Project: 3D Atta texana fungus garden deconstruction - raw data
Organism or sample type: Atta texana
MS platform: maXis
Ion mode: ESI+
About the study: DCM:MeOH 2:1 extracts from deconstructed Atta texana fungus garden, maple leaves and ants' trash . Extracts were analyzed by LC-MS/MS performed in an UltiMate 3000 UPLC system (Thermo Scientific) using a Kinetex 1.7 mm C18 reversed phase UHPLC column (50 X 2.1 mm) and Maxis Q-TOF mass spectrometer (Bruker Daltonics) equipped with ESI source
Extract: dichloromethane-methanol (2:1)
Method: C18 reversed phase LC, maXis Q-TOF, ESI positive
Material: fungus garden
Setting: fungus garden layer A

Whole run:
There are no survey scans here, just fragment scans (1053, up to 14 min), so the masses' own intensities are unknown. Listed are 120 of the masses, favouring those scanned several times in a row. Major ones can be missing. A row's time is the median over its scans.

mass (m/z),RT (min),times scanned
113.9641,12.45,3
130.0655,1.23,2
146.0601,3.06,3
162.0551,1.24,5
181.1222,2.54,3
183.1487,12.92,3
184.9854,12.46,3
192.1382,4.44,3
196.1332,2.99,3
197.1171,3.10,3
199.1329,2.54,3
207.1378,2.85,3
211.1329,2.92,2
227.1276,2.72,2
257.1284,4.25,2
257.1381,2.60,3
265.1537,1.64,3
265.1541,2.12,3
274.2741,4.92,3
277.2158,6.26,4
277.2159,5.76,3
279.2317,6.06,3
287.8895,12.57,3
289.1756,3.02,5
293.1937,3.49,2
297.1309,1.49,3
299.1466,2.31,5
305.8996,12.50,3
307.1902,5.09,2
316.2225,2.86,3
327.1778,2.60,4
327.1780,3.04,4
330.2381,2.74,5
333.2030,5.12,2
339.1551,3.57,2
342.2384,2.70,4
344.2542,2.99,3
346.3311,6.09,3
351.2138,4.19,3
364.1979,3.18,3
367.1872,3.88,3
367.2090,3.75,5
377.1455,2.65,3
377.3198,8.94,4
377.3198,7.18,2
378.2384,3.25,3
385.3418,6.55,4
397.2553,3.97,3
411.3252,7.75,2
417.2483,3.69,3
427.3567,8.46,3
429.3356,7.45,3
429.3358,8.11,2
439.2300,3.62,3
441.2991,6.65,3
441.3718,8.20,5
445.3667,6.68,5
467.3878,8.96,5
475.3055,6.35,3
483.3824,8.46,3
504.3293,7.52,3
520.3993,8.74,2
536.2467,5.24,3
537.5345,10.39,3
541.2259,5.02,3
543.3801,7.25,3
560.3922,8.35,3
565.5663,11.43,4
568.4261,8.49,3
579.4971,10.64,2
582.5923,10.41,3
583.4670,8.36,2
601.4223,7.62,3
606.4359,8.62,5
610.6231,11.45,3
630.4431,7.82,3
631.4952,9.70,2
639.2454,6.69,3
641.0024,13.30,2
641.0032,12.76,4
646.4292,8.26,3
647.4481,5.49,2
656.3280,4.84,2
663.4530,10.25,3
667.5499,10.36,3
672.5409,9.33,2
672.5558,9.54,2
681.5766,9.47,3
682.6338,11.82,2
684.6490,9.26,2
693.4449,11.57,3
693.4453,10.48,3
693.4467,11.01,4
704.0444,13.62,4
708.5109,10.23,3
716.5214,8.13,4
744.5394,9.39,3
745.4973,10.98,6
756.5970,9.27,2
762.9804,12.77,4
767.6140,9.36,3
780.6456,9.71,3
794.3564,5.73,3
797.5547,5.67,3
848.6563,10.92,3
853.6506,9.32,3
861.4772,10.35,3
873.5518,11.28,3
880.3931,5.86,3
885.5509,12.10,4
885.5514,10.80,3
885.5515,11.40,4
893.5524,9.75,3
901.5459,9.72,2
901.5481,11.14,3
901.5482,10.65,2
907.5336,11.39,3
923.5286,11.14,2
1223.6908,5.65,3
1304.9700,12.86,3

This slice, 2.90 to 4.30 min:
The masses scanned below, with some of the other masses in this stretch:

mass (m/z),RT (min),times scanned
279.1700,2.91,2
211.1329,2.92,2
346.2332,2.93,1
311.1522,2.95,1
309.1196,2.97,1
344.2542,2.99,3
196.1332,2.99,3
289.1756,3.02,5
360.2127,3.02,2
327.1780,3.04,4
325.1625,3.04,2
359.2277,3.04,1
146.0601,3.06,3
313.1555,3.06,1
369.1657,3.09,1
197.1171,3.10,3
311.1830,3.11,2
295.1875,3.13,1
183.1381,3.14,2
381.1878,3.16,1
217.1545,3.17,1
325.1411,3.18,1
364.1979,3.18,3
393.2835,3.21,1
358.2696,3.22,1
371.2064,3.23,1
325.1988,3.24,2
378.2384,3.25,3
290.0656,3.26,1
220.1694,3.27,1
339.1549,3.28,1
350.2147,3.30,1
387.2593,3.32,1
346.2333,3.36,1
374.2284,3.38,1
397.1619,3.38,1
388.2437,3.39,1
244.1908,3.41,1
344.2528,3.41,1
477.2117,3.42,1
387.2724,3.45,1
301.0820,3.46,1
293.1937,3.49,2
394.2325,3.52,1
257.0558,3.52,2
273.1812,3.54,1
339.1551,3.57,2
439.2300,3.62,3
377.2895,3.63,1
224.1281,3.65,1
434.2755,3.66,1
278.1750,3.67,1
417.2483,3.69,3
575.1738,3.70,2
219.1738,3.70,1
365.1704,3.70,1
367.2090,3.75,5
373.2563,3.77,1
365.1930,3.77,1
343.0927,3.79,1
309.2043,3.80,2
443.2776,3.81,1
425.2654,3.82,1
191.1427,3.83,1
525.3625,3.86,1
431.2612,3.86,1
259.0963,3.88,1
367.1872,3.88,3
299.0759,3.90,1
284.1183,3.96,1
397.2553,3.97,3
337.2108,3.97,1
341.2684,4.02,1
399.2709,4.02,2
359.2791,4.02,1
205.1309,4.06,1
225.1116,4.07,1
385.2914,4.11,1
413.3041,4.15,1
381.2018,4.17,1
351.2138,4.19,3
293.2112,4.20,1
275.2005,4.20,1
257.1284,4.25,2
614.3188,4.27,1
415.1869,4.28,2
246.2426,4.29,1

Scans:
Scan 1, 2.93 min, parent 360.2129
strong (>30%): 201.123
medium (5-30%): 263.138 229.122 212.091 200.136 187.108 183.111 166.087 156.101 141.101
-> Ion C16H30N3O6+, likely [M+H]+ of C16H29N3O6; structure open.
Peaks: 263.138 = C14H19N2O3+; 229.122 = C15H17O2+; 212.091 = C10H14NO4+ loss of C6H16N2O2; 201.123 = C9H17N2O3+ loss of C7H13NO3; 187.108 = C8H15N2O3+ loss of C8H15NO3; 166.087 = C9H12NO2+ loss of C7H18N2O4; 156.101 = C8H14NO2+; 141.101 = C7H13N2O+

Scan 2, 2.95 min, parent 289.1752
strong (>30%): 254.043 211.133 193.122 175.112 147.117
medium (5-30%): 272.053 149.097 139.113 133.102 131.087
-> Best ion formula, uncertain: C13H25N2O5+. This spectrum alone may not be enough to confirm it.

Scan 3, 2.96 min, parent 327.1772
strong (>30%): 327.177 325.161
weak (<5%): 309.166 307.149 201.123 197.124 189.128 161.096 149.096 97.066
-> Small ions: 149.096 C10H13O+. No confident formula. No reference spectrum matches.

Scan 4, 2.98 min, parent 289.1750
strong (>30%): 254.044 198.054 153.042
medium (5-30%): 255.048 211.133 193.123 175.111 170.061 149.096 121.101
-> Best ion formula, uncertain: C13H25N2O5+. This spectrum alone may not be enough to confirm it. Some main peaks are unassigned, so the spectrum may be mixed.

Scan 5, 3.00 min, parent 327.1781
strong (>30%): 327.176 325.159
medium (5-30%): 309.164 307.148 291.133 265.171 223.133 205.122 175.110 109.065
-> Small ions: 109.065 C7H9O+. No confident formula. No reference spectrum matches.

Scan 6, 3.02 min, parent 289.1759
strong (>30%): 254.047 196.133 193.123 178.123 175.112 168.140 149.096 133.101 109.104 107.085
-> Small ions: 133.101 C10H13+, 107.085 C8H11+. No confident formula. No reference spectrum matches.

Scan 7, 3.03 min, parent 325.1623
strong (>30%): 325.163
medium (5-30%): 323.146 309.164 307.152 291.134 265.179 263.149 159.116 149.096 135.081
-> Best ion formula, uncertain: C15H26NaO6+. This scan alone may not settle the call.

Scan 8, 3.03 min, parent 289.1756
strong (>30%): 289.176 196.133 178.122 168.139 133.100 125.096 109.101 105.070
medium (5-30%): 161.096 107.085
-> Small ions: 168.139 C10H18NO+, 125.096 C8H13O+, 109.101 C8H13+, 107.085 C8H11+, 105.070 C8H9+. Formula candidates: C13H25N2O5+, score 0.41. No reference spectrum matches.

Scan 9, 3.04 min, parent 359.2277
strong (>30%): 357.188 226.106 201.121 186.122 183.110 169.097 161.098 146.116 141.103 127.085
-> Small ions: 141.103 C7H13N2O+. No confident formula. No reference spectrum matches.

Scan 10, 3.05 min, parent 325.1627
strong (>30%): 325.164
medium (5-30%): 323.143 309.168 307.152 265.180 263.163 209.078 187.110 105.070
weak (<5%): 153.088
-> Mass differences fit H2O to 307.152. Formula candidates: C11H26N4O5P+, score 0.68. The first would be C11H25N4O5P as [M+H]+. Under C11H26N4O5P+: assigned ions: 307.152 C11H24N4O4P+, 105.070 C8H9+. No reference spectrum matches.

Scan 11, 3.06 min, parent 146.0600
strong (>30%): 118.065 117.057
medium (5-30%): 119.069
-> Composition C9H8NO+; not identified further.
Peaks: 118.065 = C8H8N+ loss of CO; 117.057 = C8H7N+•

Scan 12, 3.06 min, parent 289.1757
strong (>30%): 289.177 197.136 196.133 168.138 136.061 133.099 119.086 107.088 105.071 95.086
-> Small ions: 95.086 C7H11+. No confident formula. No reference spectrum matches.

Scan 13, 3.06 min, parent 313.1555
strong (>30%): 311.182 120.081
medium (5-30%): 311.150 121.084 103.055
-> [M+H]+ of C18H20N2O3; probably Phe-Phe, NC(Cc1ccccc1)C(=O)NC(Cc1ccccc1)C(=O)O or a near isomer. Likely class: Carboxylic acids and derivatives.
Peaks: 120.081 = C8H10N+ loss of C10H11NO3; 103.055 = C8H7+

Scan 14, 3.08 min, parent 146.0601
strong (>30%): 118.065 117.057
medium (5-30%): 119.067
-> Composition C9H8NO+; not identified further.
Peaks: 118.065 = C8H8N+ loss of CO; 117.057 = C8H7N+•

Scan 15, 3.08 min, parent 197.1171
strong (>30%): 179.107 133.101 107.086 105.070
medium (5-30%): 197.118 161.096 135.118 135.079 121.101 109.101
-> Likely Loliolide, CC1(C)CC(O)CC2(C)OC(=O)C=C12 (C11H16O3, [M+H]+).
Structure candidates for C11H16O3 [M+H]+, most likely first: Loliolide, CC1(C)CC(O)CC2(C)OC(=O)C=C12: 84%; something else: 16%
Peaks: 197.118 = C11H17O3+ (precursor); 179.107 = C11H15O2+ loss of H2O; 161.096 = C11H13O+ loss of 2 H2O; 135.118 = C10H15+ loss of CH2O3; 133.101 = C10H13+ loss of CH2O2 + H2O; 121.101 = C9H13+ loss of C2H4O3; 109.101 = C8H13+ loss of C3H4O3; 107.086 = C8H11+ loss of C3H6O3; 105.070 = C8H9+ loss of C3H8O3

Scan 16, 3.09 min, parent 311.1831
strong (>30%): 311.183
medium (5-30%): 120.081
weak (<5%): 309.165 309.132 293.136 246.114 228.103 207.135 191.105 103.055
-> Small ions: 120.081 C8H10N+. Possible markers: 120.081 (phenylalanine immonium). No confident formula. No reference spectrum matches.

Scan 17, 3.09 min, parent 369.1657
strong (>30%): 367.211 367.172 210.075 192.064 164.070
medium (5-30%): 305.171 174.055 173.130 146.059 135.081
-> Best ion formula, uncertain: C17H25N2O7+. This scan alone may not settle the call.

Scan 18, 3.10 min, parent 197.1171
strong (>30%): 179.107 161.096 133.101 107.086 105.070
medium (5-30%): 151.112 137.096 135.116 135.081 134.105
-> Likely Loliolide, CC1(C)CC(O)CC2(C)OC(=O)C=C12 (C11H16O3, [M+H]+).
Structure candidates for C11H16O3 [M+H]+, most likely first: Loliolide, CC1(C)CC(O)CC2(C)OC(=O)C=C12: 85%; something else: 15%
Peaks: 179.107 = C11H15O2+ loss of H2O; 161.096 = C11H13O+ loss of 2 H2O; 151.112 = C10H15O+ loss of CH2O2; 137.096 = C9H13O+ loss of C2H4O2; 135.116 = C10H15+ loss of CH2O3; 135.081 = C9H11O+ loss of C2H6O2; 133.101 = C10H13+ loss of CH2O2 + H2O; 107.086 = C8H11+ loss of C3H6O3; 105.070 = C8H9+ loss of C3H8O3

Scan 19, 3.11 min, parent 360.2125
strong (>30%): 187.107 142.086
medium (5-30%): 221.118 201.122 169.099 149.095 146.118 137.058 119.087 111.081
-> Best ion formula, uncertain: C16H30N3O6+.
Peaks: 221.118 = C13H17O3+; 201.122 = C9H17N2O3+ loss of C7H13NO3; 187.107 = C8H15N2O3+ loss of C8H15NO3; 149.095 = C8H11N3+•; 146.118 = C7H16NO2+; 142.086 = C7H12NO2+; 137.058 = C6H7N3O+•; 111.081 = C7H11O+

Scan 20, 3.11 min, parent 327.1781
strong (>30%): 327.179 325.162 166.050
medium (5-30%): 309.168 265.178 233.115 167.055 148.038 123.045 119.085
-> Mass differences fit H2O to 309.168. Small ions: 123.045 C7H7O2+, 119.085 C9H11+. No confident formula. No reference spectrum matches.

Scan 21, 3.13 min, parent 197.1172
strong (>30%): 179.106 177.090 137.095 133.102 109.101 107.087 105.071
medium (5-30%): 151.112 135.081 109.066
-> [M+H]+ of C11H16O3; best candidate, uncertain: Loliolide, CC1(C)CC(O)CC2(C)OC(=O)C=C12. This scan alone may not settle the call.
Structure candidates, most likely first: Loliolide, CC1(C)CC(O)CC2(C)OC(=O)C=C12 as [M+H]+: 54%; CC1(C)CC(O)CC2(C)OC(=O)CC12O as [M+H-H2O]+: 5%; something else: 41%
Peaks: 179.106 = C11H15O2+ loss of H2O; 151.112 = C10H15O+ loss of CH2O2; 137.095 = C9H13O+ loss of C2H4O2; 135.081 = C9H11O+ loss of C2H6O2; 109.101 = C8H13+ loss of C3H4O3; 109.066 = C7H9O+ loss of C4H8O2; 105.071 = C8H9+ loss of C3H8O3

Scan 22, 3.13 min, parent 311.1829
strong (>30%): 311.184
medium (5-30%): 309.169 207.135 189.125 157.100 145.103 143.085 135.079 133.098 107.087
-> Small ions: 157.100 C12H13+, 143.085 C11H11+. No confident formula. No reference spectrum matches.

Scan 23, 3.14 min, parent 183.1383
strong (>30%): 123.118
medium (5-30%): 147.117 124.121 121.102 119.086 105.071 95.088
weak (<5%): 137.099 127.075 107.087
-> Composition C11H19O2+; not identified further. This scan alone may not settle the call.

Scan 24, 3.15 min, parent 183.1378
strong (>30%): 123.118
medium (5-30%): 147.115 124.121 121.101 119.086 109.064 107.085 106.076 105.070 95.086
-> Ion C11H19O2+, likely [M+H]+ of C11H18O2; structure open. This scan alone may not settle the call.
Peaks: 123.118 = C9H15+ loss of C2H4O2; 121.101 = C9H13+ loss of C2H6O2; 119.086 = C9H11+; 109.064 = C7H9O+ loss of C4H10O; 107.085 = C8H11+ loss of C3H8O2; 105.070 = C8H9+

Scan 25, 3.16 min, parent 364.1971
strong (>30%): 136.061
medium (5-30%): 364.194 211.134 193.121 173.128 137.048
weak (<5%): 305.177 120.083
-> No confident formula. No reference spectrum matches.

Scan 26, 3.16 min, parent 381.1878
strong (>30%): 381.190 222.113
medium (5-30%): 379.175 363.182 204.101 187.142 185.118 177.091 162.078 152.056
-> Best ion formula, uncertain: C18H30NaO7+. This scan alone may not settle the call.

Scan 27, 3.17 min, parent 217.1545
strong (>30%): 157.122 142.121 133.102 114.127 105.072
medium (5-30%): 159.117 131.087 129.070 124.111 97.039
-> Best ion formula, uncertain: C10H21N2O3+. This scan alone may not settle the call.

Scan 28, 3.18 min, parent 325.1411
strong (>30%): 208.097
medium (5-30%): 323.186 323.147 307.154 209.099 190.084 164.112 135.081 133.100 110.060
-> Small ions: 135.081 C9H11O+, 110.060 C6H8NO+. No confident formula. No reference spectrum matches.

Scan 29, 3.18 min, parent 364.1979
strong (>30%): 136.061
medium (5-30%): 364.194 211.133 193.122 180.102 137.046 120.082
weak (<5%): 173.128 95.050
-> No confident formula. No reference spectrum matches.

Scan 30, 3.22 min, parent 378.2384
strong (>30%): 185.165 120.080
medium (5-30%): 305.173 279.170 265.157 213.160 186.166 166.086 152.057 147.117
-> [M+H]+ of C20H31N3O4; a weak lead is Val-Leu-Phe, CC(C)CC(NC(=O)C(N)C(C)C)C(=O)NC(Cc1ccccc1)C(=O)O or something close to it. Likely class: Polypeptides.
Structure candidates for C20H31N3O4 [M+H]+, most likely first: Val-Leu-Phe, CC(C)CC(NC(=O)C(N)C(C)C)C(=O)NC(Cc1ccccc1)C(=O)O: 4%; Val-Ile-Phe, CCC(C)C(NC(=O)C(N)C(C)C)C(=O)NC(Cc1ccccc1)C(=O)O: 4%; Ile-Val-Phe, CCC(C)C(N)C(=O)NC(C(=O)NC(Cc1ccccc1)C(=O)O)C(C)C: 4%; Leu-Val-Phe, CC(C)CC(N)C(=O)NC(C(=O)NC(Cc1ccccc1)C(=O)O)C(C)C: 3%; something else: 85%
Peaks: 279.170 = C15H23N2O3+ loss of C5H9NO; 265.157 = C17H19N3+•; 213.160 = C11H21N2O2+ loss of C9H11NO2; 185.165 = C10H21N2O+ loss of C10H11NO3; 166.086 = C9H12NO2+; 147.117 = C11H15+; 120.080 = C8H10N+

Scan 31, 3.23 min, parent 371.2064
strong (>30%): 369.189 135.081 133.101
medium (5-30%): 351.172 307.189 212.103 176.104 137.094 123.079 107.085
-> Best ion formula, uncertain: C19H31O7+.

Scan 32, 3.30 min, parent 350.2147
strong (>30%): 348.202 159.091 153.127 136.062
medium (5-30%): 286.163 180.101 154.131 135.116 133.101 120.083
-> Small ions: 135.116 C10H15+, 133.101 C10H13+. No confident formula. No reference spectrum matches.

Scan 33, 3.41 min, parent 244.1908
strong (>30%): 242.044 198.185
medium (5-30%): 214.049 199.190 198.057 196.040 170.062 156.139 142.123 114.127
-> Composition C13H26NO3+; not identified further.

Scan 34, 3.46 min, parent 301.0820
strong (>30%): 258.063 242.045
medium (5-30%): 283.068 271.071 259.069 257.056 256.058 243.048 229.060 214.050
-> Best ion formula, uncertain: C15H13N2O5+.
Peaks: 271.071 = C14H11N2O4+ loss of CH2O; 258.063 = C13H10N2O4+•; 257.056 = C13H9N2O4+ loss of C2H4O; 242.045 = C13H8NO4+ loss of C2H5NO; 229.060 = C12H9N2O3+ loss of C3H4O2; 214.050 = C12H8NO3+ loss of C3H5NO2

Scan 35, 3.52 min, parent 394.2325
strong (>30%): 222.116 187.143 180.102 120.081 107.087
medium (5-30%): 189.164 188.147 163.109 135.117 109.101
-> Best ion formula, uncertain: C20H32N3O5+.
Peaks: 189.164 = C14H21+; 180.102 = C10H14NO2+; 163.109 = C9H13N3+•; 135.117 = C10H15+; 120.081 = C8H10N+; 109.101 = C8H13+

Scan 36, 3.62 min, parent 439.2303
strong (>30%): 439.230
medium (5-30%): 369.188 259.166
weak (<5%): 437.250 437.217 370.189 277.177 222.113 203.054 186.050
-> Ion C21H36NaO8+, likely [M+Na]+ of C21H36O8; structure open. Likely class: Prenol lipids.
Peaks: 439.230 = C21H36NaO8+ (precursor); 369.188 = C17H30NaO7+ loss of C4H6O; 277.177 = C15H26NaO3+ loss of C6H10O5; 259.166 = C15H24NaO2+ loss of C6H12O6; 203.054 = C8H11O6+

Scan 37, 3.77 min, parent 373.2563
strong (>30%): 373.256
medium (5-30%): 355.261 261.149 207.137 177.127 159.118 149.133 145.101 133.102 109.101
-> Small ions: 149.133 C11H17+, 145.101 C11H13+, 133.102 C10H13+, 109.101 C8H13+. No confident formula. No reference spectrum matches.

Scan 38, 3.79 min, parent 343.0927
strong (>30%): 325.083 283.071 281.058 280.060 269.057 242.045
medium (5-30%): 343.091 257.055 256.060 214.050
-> Ion C17H15N2O6+, likely [M+H]+ of C17H14N2O6; structure open.
Peaks: 343.091 = C17H15N2O6+ (precursor); 325.083 = C17H13N2O5+ loss of H2O; 283.071 = C15H11N2O4+ loss of C2H4O2; 280.060 = C16H10NO4+ loss of CH5NO2; 269.057 = C14H9N2O4+ loss of C3H6O2; 257.055 = C13H9N2O4+ loss of C4H6O2; 256.060 = C14H10NO4+ loss of C3H5NO2; 242.045 = C13H8NO4+ loss of C4H7NO2; 214.050 = C12H8NO3+ loss of C5H7NO3

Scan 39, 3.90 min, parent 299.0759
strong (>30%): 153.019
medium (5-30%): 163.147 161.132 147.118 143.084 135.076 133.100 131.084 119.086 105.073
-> Best ion formula, uncertain: C13H15O8+. Likely class: Benzene and substituted derivatives.
Peaks: 153.019 = C7H5O4+ loss of C6H10O4; 131.084 = C10H11+ loss of C3H4O8; 119.086 = C9H11+ loss of C4H4O8

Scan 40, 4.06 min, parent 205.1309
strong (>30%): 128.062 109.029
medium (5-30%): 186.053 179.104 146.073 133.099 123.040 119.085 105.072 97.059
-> No confident formula. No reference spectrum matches.

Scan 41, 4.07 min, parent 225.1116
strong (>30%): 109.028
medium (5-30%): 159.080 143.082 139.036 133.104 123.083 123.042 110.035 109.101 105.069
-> Ion C12H17O4+, likely [M+H]+ of C12H16O4; structure open.
Peaks: 159.080 = C11H11O+; 109.101 = C8H13+ loss of C4H4O4; 109.028 = C6H5O2+ loss of C6H12O2; 105.069 = C8H9+ loss of C4H8O4

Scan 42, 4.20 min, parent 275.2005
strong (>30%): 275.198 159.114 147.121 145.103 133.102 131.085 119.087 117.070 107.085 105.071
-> Small ions: 133.102 C10H13+, 131.085 C10H11+, 117.070 C9H9+, 107.085 C8H11+. No confident formula. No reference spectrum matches.

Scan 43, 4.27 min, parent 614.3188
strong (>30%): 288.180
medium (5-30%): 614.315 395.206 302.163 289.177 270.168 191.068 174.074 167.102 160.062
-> Small ions: 160.062 C7H6N5+. No confident formula. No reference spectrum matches.

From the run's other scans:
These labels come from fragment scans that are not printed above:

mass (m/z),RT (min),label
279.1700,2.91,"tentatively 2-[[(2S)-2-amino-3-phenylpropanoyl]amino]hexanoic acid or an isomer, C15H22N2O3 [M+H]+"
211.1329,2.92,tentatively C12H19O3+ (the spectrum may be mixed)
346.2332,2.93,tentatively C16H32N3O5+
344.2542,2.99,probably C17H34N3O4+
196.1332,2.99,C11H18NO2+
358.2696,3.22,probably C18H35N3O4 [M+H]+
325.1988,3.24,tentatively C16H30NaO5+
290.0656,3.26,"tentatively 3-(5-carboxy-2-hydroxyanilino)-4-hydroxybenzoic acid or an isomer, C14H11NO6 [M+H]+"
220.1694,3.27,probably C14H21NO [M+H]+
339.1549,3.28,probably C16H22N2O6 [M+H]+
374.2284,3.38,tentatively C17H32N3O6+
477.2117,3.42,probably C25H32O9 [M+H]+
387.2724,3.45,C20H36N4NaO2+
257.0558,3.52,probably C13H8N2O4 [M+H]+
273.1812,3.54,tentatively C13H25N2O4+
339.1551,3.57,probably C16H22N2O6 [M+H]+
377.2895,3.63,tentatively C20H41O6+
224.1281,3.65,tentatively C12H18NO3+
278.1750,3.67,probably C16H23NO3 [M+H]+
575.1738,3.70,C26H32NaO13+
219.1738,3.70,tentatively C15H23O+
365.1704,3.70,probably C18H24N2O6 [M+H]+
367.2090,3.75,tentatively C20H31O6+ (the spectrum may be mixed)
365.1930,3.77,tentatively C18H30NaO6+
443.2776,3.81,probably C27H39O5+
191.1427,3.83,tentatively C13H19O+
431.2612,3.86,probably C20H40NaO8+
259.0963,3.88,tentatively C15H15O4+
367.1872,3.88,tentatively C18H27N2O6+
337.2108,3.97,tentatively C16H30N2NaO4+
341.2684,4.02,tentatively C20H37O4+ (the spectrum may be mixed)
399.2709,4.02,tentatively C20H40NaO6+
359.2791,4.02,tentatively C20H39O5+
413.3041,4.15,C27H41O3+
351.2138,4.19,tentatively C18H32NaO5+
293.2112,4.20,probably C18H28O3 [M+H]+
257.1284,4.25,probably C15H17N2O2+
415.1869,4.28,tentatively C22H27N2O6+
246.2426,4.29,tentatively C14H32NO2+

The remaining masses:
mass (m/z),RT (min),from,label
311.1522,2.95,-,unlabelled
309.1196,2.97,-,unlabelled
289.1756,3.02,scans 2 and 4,tentatively C13H25N2O5+
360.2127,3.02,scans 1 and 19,probably C16H29N3O6 [M+H]+
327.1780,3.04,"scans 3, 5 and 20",unlabelled
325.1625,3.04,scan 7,tentatively C15H26NaO6+
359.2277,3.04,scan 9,unlabelled
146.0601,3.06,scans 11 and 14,C9H8NO+
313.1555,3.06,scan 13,"likely Phe-Phe or an isomer, C18H20N2O3 [M+H]+"
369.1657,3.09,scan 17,tentatively C17H25N2O7+
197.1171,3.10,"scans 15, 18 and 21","likely Loliolide, C11H16O3 [M+H]+"
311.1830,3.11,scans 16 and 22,unlabelled
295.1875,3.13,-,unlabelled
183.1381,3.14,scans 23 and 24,probably C11H18O2 [M+H]+
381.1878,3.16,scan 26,tentatively C18H30NaO7+
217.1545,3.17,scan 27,tentatively C10H21N2O3+
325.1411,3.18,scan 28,unlabelled
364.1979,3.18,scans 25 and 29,unlabelled
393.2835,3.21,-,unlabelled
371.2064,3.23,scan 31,tentatively C19H31O7+
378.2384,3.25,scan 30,"tentatively Val-Leu-Phe or an isomer, C20H31N3O4 [M+H]+"
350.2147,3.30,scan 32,unlabelled
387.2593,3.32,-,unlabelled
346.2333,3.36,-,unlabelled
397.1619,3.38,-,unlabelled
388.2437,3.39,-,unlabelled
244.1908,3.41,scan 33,probably C13H26NO3+
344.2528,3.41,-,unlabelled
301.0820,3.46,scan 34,tentatively C15H13N2O5+
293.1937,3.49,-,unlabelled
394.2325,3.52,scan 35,tentatively C20H32N3O5+
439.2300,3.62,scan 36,probably C21H36O8 [M+Na]+
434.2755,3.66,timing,probably [M+NH4]+ of the molecule that gives 439.2300 (C21H36O8)
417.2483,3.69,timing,probably [M+H]+ of the molecule that gives 439.2300 (C21H36O8)
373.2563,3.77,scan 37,unlabelled
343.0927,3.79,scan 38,probably C17H14N2O6 [M+H]+
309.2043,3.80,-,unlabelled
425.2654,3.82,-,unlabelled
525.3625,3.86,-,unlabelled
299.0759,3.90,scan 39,tentatively C13H15O8+
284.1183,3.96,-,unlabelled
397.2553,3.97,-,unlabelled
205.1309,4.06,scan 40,unlabelled
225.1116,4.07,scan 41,probably C12H16O4 [M+H]+
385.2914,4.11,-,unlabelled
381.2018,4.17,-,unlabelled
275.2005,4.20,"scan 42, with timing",probably [M+H-H2O]+ of the molecule that gives 293.2112 (C18H28O3)
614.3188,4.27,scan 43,unlabelled

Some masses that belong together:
- At 3.62 min, 3 masses probably come from one molecule, C21H36O8: 439.2300 [M+Na]+, 417.2483 [M+H]+ and 434.2755 [M+NH4]+.
- At 4.20 min, 2 masses probably come from one molecule, C18H28O3: 293.2112 [M+H]+ and 275.2005 [M+H-H2O]+.